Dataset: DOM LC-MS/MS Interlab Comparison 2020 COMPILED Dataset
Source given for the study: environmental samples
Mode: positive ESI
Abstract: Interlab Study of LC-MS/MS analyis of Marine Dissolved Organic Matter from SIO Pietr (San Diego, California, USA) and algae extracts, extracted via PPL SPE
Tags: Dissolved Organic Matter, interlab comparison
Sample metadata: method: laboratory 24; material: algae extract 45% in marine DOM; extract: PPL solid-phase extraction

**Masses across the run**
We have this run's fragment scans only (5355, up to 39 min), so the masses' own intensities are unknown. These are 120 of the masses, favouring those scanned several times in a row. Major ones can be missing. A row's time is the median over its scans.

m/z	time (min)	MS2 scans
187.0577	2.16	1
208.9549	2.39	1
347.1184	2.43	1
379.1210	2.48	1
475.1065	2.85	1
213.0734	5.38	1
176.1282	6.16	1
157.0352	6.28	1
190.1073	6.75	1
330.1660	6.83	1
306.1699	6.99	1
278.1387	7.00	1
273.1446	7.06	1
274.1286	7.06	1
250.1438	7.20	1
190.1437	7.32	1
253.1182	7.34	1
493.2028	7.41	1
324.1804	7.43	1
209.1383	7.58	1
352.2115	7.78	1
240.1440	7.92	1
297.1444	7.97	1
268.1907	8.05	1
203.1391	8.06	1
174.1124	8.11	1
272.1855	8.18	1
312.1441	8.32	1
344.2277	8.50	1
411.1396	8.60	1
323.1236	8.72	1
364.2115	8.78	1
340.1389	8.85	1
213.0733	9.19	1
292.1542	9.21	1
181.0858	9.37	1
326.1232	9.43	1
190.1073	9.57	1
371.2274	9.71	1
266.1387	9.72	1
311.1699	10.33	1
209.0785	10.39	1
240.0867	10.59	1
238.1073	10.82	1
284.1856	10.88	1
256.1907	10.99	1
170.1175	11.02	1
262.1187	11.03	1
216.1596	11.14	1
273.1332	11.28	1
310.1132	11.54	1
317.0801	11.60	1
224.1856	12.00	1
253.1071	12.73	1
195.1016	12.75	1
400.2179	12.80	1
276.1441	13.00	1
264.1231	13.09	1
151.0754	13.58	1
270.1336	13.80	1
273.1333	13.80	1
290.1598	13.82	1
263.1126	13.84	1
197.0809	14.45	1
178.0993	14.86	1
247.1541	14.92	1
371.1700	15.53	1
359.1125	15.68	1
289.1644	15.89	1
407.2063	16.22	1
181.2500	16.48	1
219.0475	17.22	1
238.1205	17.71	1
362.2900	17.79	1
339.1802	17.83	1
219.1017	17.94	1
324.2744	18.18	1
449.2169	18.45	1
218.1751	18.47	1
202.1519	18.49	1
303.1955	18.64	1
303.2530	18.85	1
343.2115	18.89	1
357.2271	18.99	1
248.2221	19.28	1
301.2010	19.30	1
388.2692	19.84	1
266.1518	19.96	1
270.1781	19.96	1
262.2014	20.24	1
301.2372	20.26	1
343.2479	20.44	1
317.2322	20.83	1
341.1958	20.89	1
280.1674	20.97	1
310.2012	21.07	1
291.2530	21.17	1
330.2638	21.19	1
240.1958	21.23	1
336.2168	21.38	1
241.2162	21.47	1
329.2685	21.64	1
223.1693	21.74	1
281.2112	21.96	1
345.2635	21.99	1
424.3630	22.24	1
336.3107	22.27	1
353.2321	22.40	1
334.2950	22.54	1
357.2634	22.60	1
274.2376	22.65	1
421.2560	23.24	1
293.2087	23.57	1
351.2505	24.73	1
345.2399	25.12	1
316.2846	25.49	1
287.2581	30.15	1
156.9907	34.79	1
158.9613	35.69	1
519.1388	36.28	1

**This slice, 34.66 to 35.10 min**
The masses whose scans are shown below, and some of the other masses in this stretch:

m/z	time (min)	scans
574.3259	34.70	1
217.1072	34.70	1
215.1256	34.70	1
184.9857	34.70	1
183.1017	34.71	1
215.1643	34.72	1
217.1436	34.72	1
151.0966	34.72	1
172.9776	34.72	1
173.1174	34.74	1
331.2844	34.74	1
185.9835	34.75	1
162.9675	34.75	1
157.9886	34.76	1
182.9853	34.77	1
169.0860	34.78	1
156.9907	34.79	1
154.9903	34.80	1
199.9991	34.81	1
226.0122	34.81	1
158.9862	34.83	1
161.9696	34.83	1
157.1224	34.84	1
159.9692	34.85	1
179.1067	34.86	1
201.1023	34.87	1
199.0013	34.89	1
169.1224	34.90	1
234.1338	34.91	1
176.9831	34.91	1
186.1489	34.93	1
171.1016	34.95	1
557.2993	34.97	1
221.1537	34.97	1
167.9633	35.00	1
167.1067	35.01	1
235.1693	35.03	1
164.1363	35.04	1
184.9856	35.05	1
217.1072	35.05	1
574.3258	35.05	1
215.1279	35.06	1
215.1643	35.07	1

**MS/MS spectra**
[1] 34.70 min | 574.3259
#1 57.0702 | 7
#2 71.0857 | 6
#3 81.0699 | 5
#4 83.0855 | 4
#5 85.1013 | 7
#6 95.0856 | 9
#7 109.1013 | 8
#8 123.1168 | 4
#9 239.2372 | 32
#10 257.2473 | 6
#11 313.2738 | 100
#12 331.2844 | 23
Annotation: Tentatively the lipid SQMG 16:0 (C25H48O11S, [M+NH4]+). Confidence 0.59.
Fragment ions: 57.0702: C4H9+ | 71.0857: C5H11+ | 81.0699: C6H9+ | 85.1013: C6H13+ | 95.0856: C7H11+ | 109.1013: C8H13+ | 239.2372: C16H31O+ | 257.2473: C16H33O2+ | 313.2738: C19H37O3+ | 331.2844: C19H39O4+

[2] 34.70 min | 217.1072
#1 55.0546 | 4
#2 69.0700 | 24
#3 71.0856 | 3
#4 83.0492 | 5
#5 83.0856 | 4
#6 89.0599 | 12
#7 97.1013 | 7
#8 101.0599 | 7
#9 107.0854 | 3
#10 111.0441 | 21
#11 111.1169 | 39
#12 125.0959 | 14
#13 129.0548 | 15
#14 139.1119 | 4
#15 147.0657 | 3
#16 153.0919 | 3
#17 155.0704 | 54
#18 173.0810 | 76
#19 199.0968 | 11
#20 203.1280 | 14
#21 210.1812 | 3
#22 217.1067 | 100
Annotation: Tentative composition C10H17O5+. Confidence 0.82.
Fragment ions: 55.0546: C4H7+ | 69.0700: C5H9+ | 71.0856: C5H11+ | 83.0492: C5H7O+ | 83.0856: C6H11+ | 89.0599: C4H9O2+ | 97.1013: C7H13+ | 101.0599: C5H9O2+ | 111.0441: C6H7O2+ | 111.1169: C8H15+ | 125.0959: C8H13O+ loss of C2H4O4 | 129.0548: C6H9O3+ loss of C4H8O2 | 139.1119: C9H15O+ loss of CH2O4 | 147.0657: C6H11O4+ loss of C4H6O | 153.0919: C9H13O2+ loss of CH2O2 + H2O | 155.0704: C8H11O3+ loss of C2H6O2 | 173.0810: C8H13O4+ loss of C2H4O | 199.0968: C10H15O4+ loss of H2O | 217.1067: C10H17O5+ precursor

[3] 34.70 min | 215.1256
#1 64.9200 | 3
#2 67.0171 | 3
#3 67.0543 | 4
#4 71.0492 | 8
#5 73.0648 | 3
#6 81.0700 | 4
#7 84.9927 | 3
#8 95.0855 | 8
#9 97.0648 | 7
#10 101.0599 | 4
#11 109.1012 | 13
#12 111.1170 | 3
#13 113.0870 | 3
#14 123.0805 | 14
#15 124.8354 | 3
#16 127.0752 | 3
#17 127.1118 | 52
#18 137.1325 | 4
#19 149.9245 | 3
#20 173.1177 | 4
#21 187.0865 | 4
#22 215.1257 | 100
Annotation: Fragments with one fitting formula: 173.1177 C9H17O3+, 73.0648 C4H9O+. Formula: undetermined. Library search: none.

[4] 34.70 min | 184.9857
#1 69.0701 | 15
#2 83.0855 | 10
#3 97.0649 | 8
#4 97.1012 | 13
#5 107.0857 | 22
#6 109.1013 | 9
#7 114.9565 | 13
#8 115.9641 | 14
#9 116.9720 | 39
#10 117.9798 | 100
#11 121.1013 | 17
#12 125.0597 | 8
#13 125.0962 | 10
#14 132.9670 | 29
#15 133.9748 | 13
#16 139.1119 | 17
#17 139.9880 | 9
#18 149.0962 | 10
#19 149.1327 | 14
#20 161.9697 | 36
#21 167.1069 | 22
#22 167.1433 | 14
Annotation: Reads as inorganic or metal-containing ion. A better scan would help confirm this. Confidence 0.78.

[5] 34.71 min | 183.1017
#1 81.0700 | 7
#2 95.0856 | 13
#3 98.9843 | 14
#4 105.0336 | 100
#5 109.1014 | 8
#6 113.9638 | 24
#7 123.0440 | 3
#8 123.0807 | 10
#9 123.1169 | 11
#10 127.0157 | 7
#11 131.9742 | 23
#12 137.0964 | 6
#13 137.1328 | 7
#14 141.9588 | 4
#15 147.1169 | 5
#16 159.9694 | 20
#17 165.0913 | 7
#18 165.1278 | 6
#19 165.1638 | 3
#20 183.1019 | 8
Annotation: Likely formula C10H14O3 ([M+H]+, ion C10H15O3+). Confidence 0.80.
Fragment ions: 81.0700: C6H9+ | 95.0856: C7H11+ loss of C3H4O3 | 105.0336: C7H5O+ | 109.1014: C8H13+ loss of C2H2O3 | 123.0807: C8H11O+ loss of C2H4O2 | 137.0964: C9H13O+ loss of CH2O2 | 165.0913: C10H13O2+ loss of H2O | 183.1019: C10H15O3+ precursor

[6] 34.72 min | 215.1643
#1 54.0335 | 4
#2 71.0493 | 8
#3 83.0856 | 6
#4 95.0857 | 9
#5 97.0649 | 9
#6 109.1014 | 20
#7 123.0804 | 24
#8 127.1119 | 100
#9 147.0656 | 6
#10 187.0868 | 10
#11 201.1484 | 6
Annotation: Likely formula C12H22O3 ([M+H]+, ion C12H23O3+). Confidence 0.91.
Fragment ions: 71.0493: C4H7O+ | 83.0856: C6H11+ | 95.0857: C7H11+ | 97.0649: C6H9O+ | 109.1014: C8H13+ | 127.1119: C8H15O+ loss of C4H8O2 | 201.1484: C11H21O3+ loss of CH2

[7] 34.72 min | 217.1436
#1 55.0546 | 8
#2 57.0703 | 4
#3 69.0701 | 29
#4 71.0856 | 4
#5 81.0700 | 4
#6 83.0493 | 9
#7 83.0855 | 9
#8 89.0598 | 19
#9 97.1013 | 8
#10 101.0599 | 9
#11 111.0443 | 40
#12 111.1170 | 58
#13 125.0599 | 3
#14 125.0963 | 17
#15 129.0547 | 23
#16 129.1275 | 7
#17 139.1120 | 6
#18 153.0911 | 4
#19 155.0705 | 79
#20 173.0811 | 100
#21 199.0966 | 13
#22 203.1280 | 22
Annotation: Likely formula C11H20O4 ([M+H]+, ion C11H21O4+). Confidence 0.96.
Fragment ions: 55.0546: C4H7+ | 69.0701: C5H9+ | 81.0700: C6H9+ | 83.0493: C5H7O+ | 83.0855: C6H11+ | 89.0598: C4H9O2+ | 97.1013: C7H13+ | 101.0599: C5H9O2+ | 111.0443: C6H7O2+ | 111.1170: C8H15+ | 125.0963: C8H13O+ loss of C3H8O3 | 129.0547: C6H9O3+ loss of C5H12O | 129.1275: C8H17O+ loss of C3H4O3 | 139.1120: C9H15O+ loss of C2H6O3 | 155.0705: C8H11O3+ | 173.0811: C8H13O4+ loss of C3H8 | 203.1280: C10H19O4+ loss of CH2

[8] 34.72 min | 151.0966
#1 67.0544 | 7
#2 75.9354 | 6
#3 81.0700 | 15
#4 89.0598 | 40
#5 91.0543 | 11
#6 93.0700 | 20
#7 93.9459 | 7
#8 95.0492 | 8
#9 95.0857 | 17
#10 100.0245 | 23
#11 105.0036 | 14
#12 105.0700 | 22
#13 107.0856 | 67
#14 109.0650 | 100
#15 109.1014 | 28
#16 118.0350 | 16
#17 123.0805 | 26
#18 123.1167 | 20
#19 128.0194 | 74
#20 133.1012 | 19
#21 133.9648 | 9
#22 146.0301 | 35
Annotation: Likely formula C6H14O4 ([M+H]+, ion C6H15O4+). Much of the strong signal is not assigned to this ion.

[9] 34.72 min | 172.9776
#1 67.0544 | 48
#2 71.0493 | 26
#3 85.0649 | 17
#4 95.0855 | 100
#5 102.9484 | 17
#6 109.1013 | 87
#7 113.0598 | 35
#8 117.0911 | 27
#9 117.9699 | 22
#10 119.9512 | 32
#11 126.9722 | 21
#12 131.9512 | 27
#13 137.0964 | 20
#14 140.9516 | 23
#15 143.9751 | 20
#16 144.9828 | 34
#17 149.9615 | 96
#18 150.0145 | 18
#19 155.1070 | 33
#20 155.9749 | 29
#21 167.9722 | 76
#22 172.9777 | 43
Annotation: Precursor loses CO to 144.9828, CH4O to 140.9516, CH2O2 to 126.9722. Formula: undetermined. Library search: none.

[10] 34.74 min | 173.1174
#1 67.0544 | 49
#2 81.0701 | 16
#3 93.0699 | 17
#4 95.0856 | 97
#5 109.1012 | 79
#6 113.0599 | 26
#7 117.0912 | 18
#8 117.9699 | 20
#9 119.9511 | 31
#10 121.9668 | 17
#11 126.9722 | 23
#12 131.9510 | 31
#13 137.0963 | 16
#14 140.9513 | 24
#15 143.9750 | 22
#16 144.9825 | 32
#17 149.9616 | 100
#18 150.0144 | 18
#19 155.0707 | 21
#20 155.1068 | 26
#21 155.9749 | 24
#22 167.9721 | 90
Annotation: Ion formula C9H17O3+; adduct and structure open. A better scan would help confirm this.

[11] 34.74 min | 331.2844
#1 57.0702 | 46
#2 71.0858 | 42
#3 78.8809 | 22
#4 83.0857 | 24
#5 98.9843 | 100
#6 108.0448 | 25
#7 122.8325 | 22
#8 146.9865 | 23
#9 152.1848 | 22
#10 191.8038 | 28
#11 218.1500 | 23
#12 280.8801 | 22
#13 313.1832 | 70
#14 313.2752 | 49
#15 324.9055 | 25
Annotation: Ion formula C19H39O4+; adduct and structure open.

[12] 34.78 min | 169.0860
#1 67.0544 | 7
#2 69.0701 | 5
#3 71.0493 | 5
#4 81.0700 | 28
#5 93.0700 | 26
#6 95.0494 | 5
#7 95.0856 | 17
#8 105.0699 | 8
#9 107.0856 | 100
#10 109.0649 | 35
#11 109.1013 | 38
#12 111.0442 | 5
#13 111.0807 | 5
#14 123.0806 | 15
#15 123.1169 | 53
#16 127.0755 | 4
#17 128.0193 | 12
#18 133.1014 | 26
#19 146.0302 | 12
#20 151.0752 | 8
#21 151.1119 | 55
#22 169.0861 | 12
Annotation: Likely formula C9H12O3 ([M+H]+, ion C9H13O3+). Confidence 0.91.
Fragment ions: 67.0544: C5H7+ | 69.0701: C5H9+ | 71.0493: C4H7O+ loss of C5H6O2 | 81.0700: C6H9+ loss of C3H4O3 | 93.0700: C7H9+ loss of C2H4O3 | 95.0494: C6H7O+ loss of C3H6O2 | 95.0856: C7H11+ loss of C2H2O3 | 105.0699: C8H9+ loss of CH2O2 + H2O | 107.0856: C8H11+ loss of CH2O3 | 109.0649: C7H9O+ loss of C2H4O2 | 111.0442: C6H7O2+ loss of C3H6O | 111.0807: C7H11O+ loss of C2H2O2 | 123.0806: C8H11O+ loss of CH2O2 | 127.0755: C7H11O2+ loss of C2H2O | 151.0752: C9H11O2+ loss of H2O | 169.0861: C9H13O3+ precursor

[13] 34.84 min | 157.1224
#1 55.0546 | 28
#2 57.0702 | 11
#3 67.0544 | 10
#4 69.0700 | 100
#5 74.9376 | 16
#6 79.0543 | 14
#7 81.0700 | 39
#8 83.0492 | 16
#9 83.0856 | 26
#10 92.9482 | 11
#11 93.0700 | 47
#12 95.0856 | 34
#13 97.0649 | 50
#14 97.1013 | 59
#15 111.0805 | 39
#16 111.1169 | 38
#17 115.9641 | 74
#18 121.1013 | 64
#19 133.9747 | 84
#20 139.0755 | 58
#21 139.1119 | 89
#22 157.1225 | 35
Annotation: Likely formula C9H16O2 ([M+H]+, ion C9H17O2+). Confidence 0.93. Class: Lactones.
Fragment ions: 55.0546: C4H7+ | 57.0702: C4H9+ | 67.0544: C5H7+ loss of C4H10O2 | 69.0700: C5H9+ loss of C4H8O2 | 79.0543: C6H7+ | 81.0700: C6H9+ loss of C3H8O2 | 83.0492: C5H7O+ loss of C4H10O | 83.0856: C6H11+ loss of C3H6O2 | 93.0700: C7H9+ | 95.0856: C7H11+ loss of C2H6O2 | 97.0649: C6H9O+ loss of C3H8O | 97.1013: C7H13+ loss of C2H4O2 | 111.0805: C7H11O+ loss of C2H6O | 111.1169: C8H15+ loss of CH2O2 | 121.1013: C9H13+ loss of 2 H2O | 139.1119: C9H15O+ loss of H2O | 157.1225: C9H17O2+ precursor
Chance of each structure for C9H16O2 [M+H]+: Delta-nonalactone, CCCCC1CCCC(=O)O1 (10%) | Allyl hexanoate, C=CCOC(=O)CCCCC (8%) | Hept-trans-2-en-1-yl acetate, CCCCC=CCOC(C)=O (6%) | 8-ethyloxocan-2-one, CCC1CCCCCC(=O)O1 (6%) | -Nonanolactone, CCCCCC1CCC(=O)O1 (5%) | something else (65%)

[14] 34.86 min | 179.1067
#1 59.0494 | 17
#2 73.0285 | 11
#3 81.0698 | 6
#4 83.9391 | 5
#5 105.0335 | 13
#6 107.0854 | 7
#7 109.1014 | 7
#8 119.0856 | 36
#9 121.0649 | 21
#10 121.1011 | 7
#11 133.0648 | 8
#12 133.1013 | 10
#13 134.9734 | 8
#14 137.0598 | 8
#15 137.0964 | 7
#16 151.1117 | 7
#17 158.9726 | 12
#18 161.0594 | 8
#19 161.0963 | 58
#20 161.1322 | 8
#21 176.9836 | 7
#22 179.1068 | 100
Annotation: Ion formula C11H15O2+; adduct and structure open. Confidence 1.00.
Fragment ions: 59.0494: C3H7O+ | 73.0285: C3H5O2+ | 81.0698: C6H9+ loss of C5H6O2 | 105.0335: C7H5O+ loss of C4H10O | 107.0854: C8H11+ loss of C3H4O2 | 109.1014: C8H13+ loss of C3H2O2 | 119.0856: C9H11+ loss of C2H4O2 | 121.0649: C8H9O+ loss of C3H6O | 121.1011: C9H13+ loss of C2H2O2 | 133.0648: C9H9O+ loss of C2H6O | 133.1013: C10H13+ loss of CH2O2 | 137.0598: C8H9O2+ loss of C3H6 | 137.0964: C9H13O+ loss of C2H2O | 151.1117: C10H15O+ loss of CO | 161.0963: C11H13O+ loss of H2O | 179.1068: C11H15O2+ precursor

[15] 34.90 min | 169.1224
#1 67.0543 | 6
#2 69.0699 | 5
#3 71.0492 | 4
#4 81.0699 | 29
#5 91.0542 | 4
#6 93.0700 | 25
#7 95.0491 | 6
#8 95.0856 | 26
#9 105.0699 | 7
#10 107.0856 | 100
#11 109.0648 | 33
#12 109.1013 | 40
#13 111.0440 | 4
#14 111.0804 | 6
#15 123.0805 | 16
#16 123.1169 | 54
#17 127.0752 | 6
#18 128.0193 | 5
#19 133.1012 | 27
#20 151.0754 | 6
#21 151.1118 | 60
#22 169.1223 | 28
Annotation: Ion formula C10H17O2+; adduct and structure open. Confidence 1.00.
Fragment ions: 67.0543: C5H7+ | 69.0699: C5H9+ | 71.0492: C4H7O+ loss of C6H10O | 81.0699: C6H9+ loss of C4H8O2 | 91.0542: C7H7+ | 93.0700: C7H9+ loss of C3H8O2 | 95.0491: C6H7O+ loss of C4H10O | 95.0856: C7H11+ loss of C3H6O2 | 105.0699: C8H9+ | 107.0856: C8H11+ loss of C2H6O2 | 109.0648: C7H9O+ loss of C3H8O | 109.1013: C8H13+ loss of C2H4O2 | 111.0440: C6H7O2+ loss of C4H10 | 111.0804: C7H11O+ loss of C3H6O | 123.0805: C8H11O+ loss of C2H6O | 123.1169: C9H15+ loss of CH2O2 | 127.0752: C7H11O2+ loss of C3H6 | 133.1012: C10H13+ loss of 2 H2O | 151.1118: C10H15O+ loss of H2O | 169.1223: C10H17O2+ precursor

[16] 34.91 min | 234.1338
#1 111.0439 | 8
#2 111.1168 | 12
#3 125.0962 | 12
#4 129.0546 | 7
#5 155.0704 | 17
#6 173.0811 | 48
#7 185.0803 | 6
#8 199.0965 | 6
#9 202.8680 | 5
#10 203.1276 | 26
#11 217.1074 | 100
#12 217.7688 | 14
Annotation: Ion formula C10H20NO5+; adduct and structure open. Confidence 1.00.
Fragment ions: 111.0439: C6H7O2+ | 111.1168: C8H15+ | 125.0962: C8H13O+ | 129.0546: C6H9O3+ | 155.0704: C8H11O3+ | 173.0811: C8H13O4+ loss of C2H7NO | 185.0803: C9H13O4+ | 199.0965: C10H15O4+ loss of H2O + NH3 | 217.1074: C10H17O5+ loss of NH3

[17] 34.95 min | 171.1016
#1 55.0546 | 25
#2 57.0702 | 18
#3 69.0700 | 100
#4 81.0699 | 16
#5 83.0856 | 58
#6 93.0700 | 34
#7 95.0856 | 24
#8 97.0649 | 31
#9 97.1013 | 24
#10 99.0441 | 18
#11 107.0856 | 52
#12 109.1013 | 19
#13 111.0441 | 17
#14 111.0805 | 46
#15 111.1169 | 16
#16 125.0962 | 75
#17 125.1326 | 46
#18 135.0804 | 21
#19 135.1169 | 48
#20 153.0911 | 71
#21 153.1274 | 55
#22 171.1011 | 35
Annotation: Likely formula C9H14O3 ([M+H]+, ion C9H15O3+). Confidence 0.95.
Fragment ions: 55.0546: C4H7+ | 57.0702: C4H9+ | 69.0700: C5H9+ | 81.0699: C6H9+ loss of C3H6O3 | 83.0856: C6H11+ loss of C3H4O3 | 93.0700: C7H9+ loss of C2H6O3 | 95.0856: C7H11+ loss of C2H4O3 | 97.0649: C6H9O+ loss of C3H6O2 | 97.1013: C7H13+ loss of C2H2O3 | 99.0441: C5H7O2+ loss of C4H8O | 107.0856: C8H11+ loss of CH2O2 + H2O | 109.1013: C8H13+ loss of CH2O3 | 111.0441: C6H7O2+ loss of C3H8O | 111.0805: C7H11O+ loss of C2H4O2 | 125.0962: C8H13O+ loss of CH2O2 | 135.0804: C9H11O+ loss of 2 H2O | 153.0911: C9H13O2+ loss of H2O | 171.1011: C9H15O3+ precursor
Chance of each structure for C9H14O3 [M+H]+: 4-hydroxybut-2-enyl 2-methylbut-2-enoate, CC=C(C)C(=O)OCC=CCO (9%) | [(Z)-hex-2-enyl] 2-oxopropanoate, CCCC=CCOC(=O)C(C)=O (4%) | something else (87%)

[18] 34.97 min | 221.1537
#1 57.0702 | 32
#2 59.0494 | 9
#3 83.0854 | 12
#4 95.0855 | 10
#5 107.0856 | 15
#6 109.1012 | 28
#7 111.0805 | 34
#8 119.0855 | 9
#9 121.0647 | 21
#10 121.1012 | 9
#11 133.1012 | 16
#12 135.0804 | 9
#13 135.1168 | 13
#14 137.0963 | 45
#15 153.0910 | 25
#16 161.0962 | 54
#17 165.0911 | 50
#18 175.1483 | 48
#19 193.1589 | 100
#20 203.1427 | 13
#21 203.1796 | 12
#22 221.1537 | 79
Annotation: Ion formula C14H21O2+; adduct and structure open. Confidence 1.00.
Fragment ions: 57.0702: C4H9+ | 59.0494: C3H7O+ | 83.0854: C6H11+ | 95.0855: C7H11+ | 107.0856: C8H11+ | 109.1012: C8H13+ | 111.0805: C7H11O+ | 119.0855: C9H11+ | 121.0647: C8H9O+ | 121.1012: C9H13+ | 133.1012: C10H13+ loss of C4H8O2 | 135.0804: C9H11O+ loss of C5H10O | 135.1168: C10H15+ loss of C4H6O2 | 137.0963: C9H13O+ loss of C5H8O | 153.0910: C9H13O2+ loss of C5H8 | 161.0962: C11H13O+ loss of C3H8O | 165.0911: C10H13O2+ loss of C4H8 | 175.1483: C13H19+ loss of CH2O2 | 193.1589: C13H21O+ loss of CO | 203.1427: C14H19O+ loss of H2O | 221.1537: C14H21O2+ precursor

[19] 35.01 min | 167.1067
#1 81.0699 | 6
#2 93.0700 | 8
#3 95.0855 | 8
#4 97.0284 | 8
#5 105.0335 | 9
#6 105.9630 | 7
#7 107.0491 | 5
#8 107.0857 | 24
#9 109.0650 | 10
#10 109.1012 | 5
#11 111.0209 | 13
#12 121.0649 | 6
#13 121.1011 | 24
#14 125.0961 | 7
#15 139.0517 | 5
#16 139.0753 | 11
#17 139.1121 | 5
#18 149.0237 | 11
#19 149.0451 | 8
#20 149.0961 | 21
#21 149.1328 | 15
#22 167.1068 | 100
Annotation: Ion formula C10H15O2+; adduct and structure open. Confidence 1.00.
Fragment ions: 81.0699: C6H9+ loss of C4H6O2 | 93.0700: C7H9+ loss of C3H6O2 | 95.0855: C7H11+ loss of C3H4O2 | 97.0284: C5H5O2+ loss of C5H10 | 105.0335: C7H5O+ | 107.0491: C7H7O+ loss of C3H8O | 107.0857: C8H11+ loss of C2H4O2 | 109.0650: C7H9O+ loss of C3H6O | 109.1012: C8H13+ loss of C2H2O2 | 121.0649: C8H9O+ loss of C2H6O | 121.1011: C9H13+ loss of CH2O2 | 125.0961: C8H13O+ loss of C2H2O | 139.0753: C8H11O2+ loss of C2H4 | 139.1121: C9H15O+ loss of CO | 149.0961: C10H13O+ loss of H2O | 167.1068: C10H15O2+ precursor

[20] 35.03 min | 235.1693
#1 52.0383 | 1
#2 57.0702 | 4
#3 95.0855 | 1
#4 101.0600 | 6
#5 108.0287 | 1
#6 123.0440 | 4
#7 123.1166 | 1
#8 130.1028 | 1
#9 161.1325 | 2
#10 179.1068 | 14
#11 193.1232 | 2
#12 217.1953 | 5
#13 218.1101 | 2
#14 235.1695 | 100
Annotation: Likely formula C15H22O2 ([M+H]+, ion C15H23O2+). Confidence 0.98.
Fragment ions: 57.0702: C4H9+ | 95.0855: C7H11+ | 101.0600: C5H9O2+ | 123.0440: C7H7O2+ | 123.1166: C9H15+ | 161.1325: C12H17+ loss of C3H6O2 | 179.1068: C11H15O2+ loss of C4H8 | 193.1232: C12H17O2+ loss of C3H6 | 235.1695: C15H23O2+ precursor
Chance of each structure for C15H22O2 [M+H]+: 3,5-Ditert-butyl-4-hydroxybenzaldehyde, CC(C)(C)c1cc(C=O)cc(C(C)(C)C)c1O (37%) | 3,5-Di-tert-butylsalicylaldehyde, CC(C)(C)c1cc(C=O)c(O)c(C(C)(C)C)c1 (7%) | something else (56%)

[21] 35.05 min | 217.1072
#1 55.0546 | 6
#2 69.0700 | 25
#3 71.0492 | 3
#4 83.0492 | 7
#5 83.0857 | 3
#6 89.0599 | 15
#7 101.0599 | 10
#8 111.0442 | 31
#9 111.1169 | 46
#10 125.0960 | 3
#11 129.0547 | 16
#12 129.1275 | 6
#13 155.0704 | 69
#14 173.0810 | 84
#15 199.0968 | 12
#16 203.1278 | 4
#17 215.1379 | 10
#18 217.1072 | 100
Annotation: Tentative composition C10H17O5+. Confidence 0.82.
Fragment ions: 55.0546: C4H7+ | 69.0700: C5H9+ | 83.0492: C5H7O+ | 89.0599: C4H9O2+ | 101.0599: C5H9O2+ | 111.0442: C6H7O2+ | 111.1169: C8H15+ | 125.0960: C8H13O+ loss of C2H4O4 | 129.0547: C6H9O3+ loss of C4H8O2 | 129.1275: C8H17O+ loss of C2O4 | 155.0704: C8H11O3+ loss of C2H6O2 | 173.0810: C8H13O4+ loss of C2H4O | 199.0968: C10H15O4+ loss of H2O | 217.1072: C10H17O5+ precursor

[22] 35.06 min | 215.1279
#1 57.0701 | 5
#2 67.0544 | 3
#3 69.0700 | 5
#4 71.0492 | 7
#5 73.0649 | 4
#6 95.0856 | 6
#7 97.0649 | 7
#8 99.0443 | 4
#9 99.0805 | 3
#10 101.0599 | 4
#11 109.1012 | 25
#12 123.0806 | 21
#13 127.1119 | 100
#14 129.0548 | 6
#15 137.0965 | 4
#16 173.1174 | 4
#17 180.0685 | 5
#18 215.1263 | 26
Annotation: Likely formula C11H18O4 ([M+H]+, ion C11H19O4+). Confidence 0.95.
Fragment ions: 57.0701: C4H9+ | 69.0700: C5H9+ | 71.0492: C4H7O+ | 95.0856: C7H11+ | 97.0649: C6H9O+ | 99.0443: C5H7O2+ | 109.1012: C8H13+ | 123.0806: C8H11O+ loss of C3H8O3 | 127.1119: C8H15O+ loss of C3H4O3 | 129.0548: C6H9O3+ loss of C5H10O | 215.1263: C11H19O4+ precursor

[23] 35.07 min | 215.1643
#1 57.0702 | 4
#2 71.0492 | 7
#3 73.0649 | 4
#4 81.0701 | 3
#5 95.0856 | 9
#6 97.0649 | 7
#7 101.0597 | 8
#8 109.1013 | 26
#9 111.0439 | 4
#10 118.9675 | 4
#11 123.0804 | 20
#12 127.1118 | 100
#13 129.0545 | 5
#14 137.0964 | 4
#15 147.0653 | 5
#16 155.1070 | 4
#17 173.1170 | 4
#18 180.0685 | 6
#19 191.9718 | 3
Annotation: Likely formula C12H22O3 ([M+H]+, ion C12H23O3+). Confidence 0.92.
Fragment ions: 57.0702: C4H9+ | 71.0492: C4H7O+ | 95.0856: C7H11+ | 97.0649: C6H9O+ | 101.0597: C5H9O2+ | 109.1013: C8H13+ | 127.1118: C8H15O+ loss of C4H8O2 | 129.0545: C6H9O3+ loss of C6H14 | 137.0964: C9H13O+ | 173.1170: C9H17O3+ loss of C3H6

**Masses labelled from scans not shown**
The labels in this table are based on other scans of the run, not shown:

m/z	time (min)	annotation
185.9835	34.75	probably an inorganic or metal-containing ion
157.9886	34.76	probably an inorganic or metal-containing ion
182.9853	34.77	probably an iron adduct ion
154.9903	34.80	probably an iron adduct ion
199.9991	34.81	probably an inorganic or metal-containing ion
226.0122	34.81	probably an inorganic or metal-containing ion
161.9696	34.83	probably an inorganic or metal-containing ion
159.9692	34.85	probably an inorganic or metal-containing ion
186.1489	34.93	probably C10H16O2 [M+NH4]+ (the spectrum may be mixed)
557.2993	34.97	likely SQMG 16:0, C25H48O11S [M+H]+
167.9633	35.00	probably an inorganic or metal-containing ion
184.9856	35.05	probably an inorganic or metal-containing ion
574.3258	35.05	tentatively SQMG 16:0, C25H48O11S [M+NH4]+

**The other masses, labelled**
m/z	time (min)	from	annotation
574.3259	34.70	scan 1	tentatively SQMG 16:0, C25H48O11S [M+NH4]+
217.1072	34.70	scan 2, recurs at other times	tentatively C10H17O5+ (perhaps background, or a peak's tail)
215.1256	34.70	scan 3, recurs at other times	unknown (perhaps background, or a peak's tail)
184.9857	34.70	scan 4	probably an inorganic or metal-containing ion
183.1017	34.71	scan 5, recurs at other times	probably C10H14O3 [M+H]+ (perhaps background, or a peak's tail)
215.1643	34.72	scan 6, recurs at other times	probably C12H22O3 [M+H]+ (perhaps background, or a peak's tail)
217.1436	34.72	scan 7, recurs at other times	probably C11H20O4 [M+H]+ (perhaps background, or a peak's tail)
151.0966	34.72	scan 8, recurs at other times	probably C6H14O4 [M+H]+ (the spectrum may be mixed) (perhaps background, or a peak's tail)
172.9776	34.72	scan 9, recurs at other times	unknown (perhaps background, or a peak's tail)
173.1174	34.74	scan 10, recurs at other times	probably C9H17O3+ (perhaps background, or a peak's tail)
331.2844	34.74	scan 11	probably C19H39O4+
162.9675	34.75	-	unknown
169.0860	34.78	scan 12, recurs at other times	probably C9H12O3 [M+H]+ (perhaps background, or a peak's tail)
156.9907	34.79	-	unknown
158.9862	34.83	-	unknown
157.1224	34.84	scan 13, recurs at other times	probably C9H16O2 [M+H]+ (perhaps background, or a peak's tail)
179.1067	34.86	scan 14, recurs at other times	C11H15O2+ (perhaps background, or a peak's tail)
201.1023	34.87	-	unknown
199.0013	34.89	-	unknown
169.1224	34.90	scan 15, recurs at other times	C10H17O2+ (perhaps background, or a peak's tail)
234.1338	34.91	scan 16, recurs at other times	C10H20NO5+ (perhaps background, or a peak's tail)
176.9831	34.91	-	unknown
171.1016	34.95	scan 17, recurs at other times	probably C9H14O3 [M+H]+ (perhaps background, or a peak's tail)
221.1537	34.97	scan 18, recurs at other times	C14H21O2+ (perhaps background, or a peak's tail)
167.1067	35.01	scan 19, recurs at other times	C10H15O2+ (perhaps background, or a peak's tail)
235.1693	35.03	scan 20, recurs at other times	probably C15H22O2 [M+H]+ (perhaps background, or a peak's tail)
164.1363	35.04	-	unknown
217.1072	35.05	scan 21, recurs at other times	tentatively C10H17O5+ (perhaps background, or a peak's tail)
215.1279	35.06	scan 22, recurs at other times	probably C11H18O4 [M+H]+ (perhaps background, or a peak's tail)
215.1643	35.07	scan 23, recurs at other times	probably C12H22O3 [M+H]+ (perhaps background, or a peak's tail)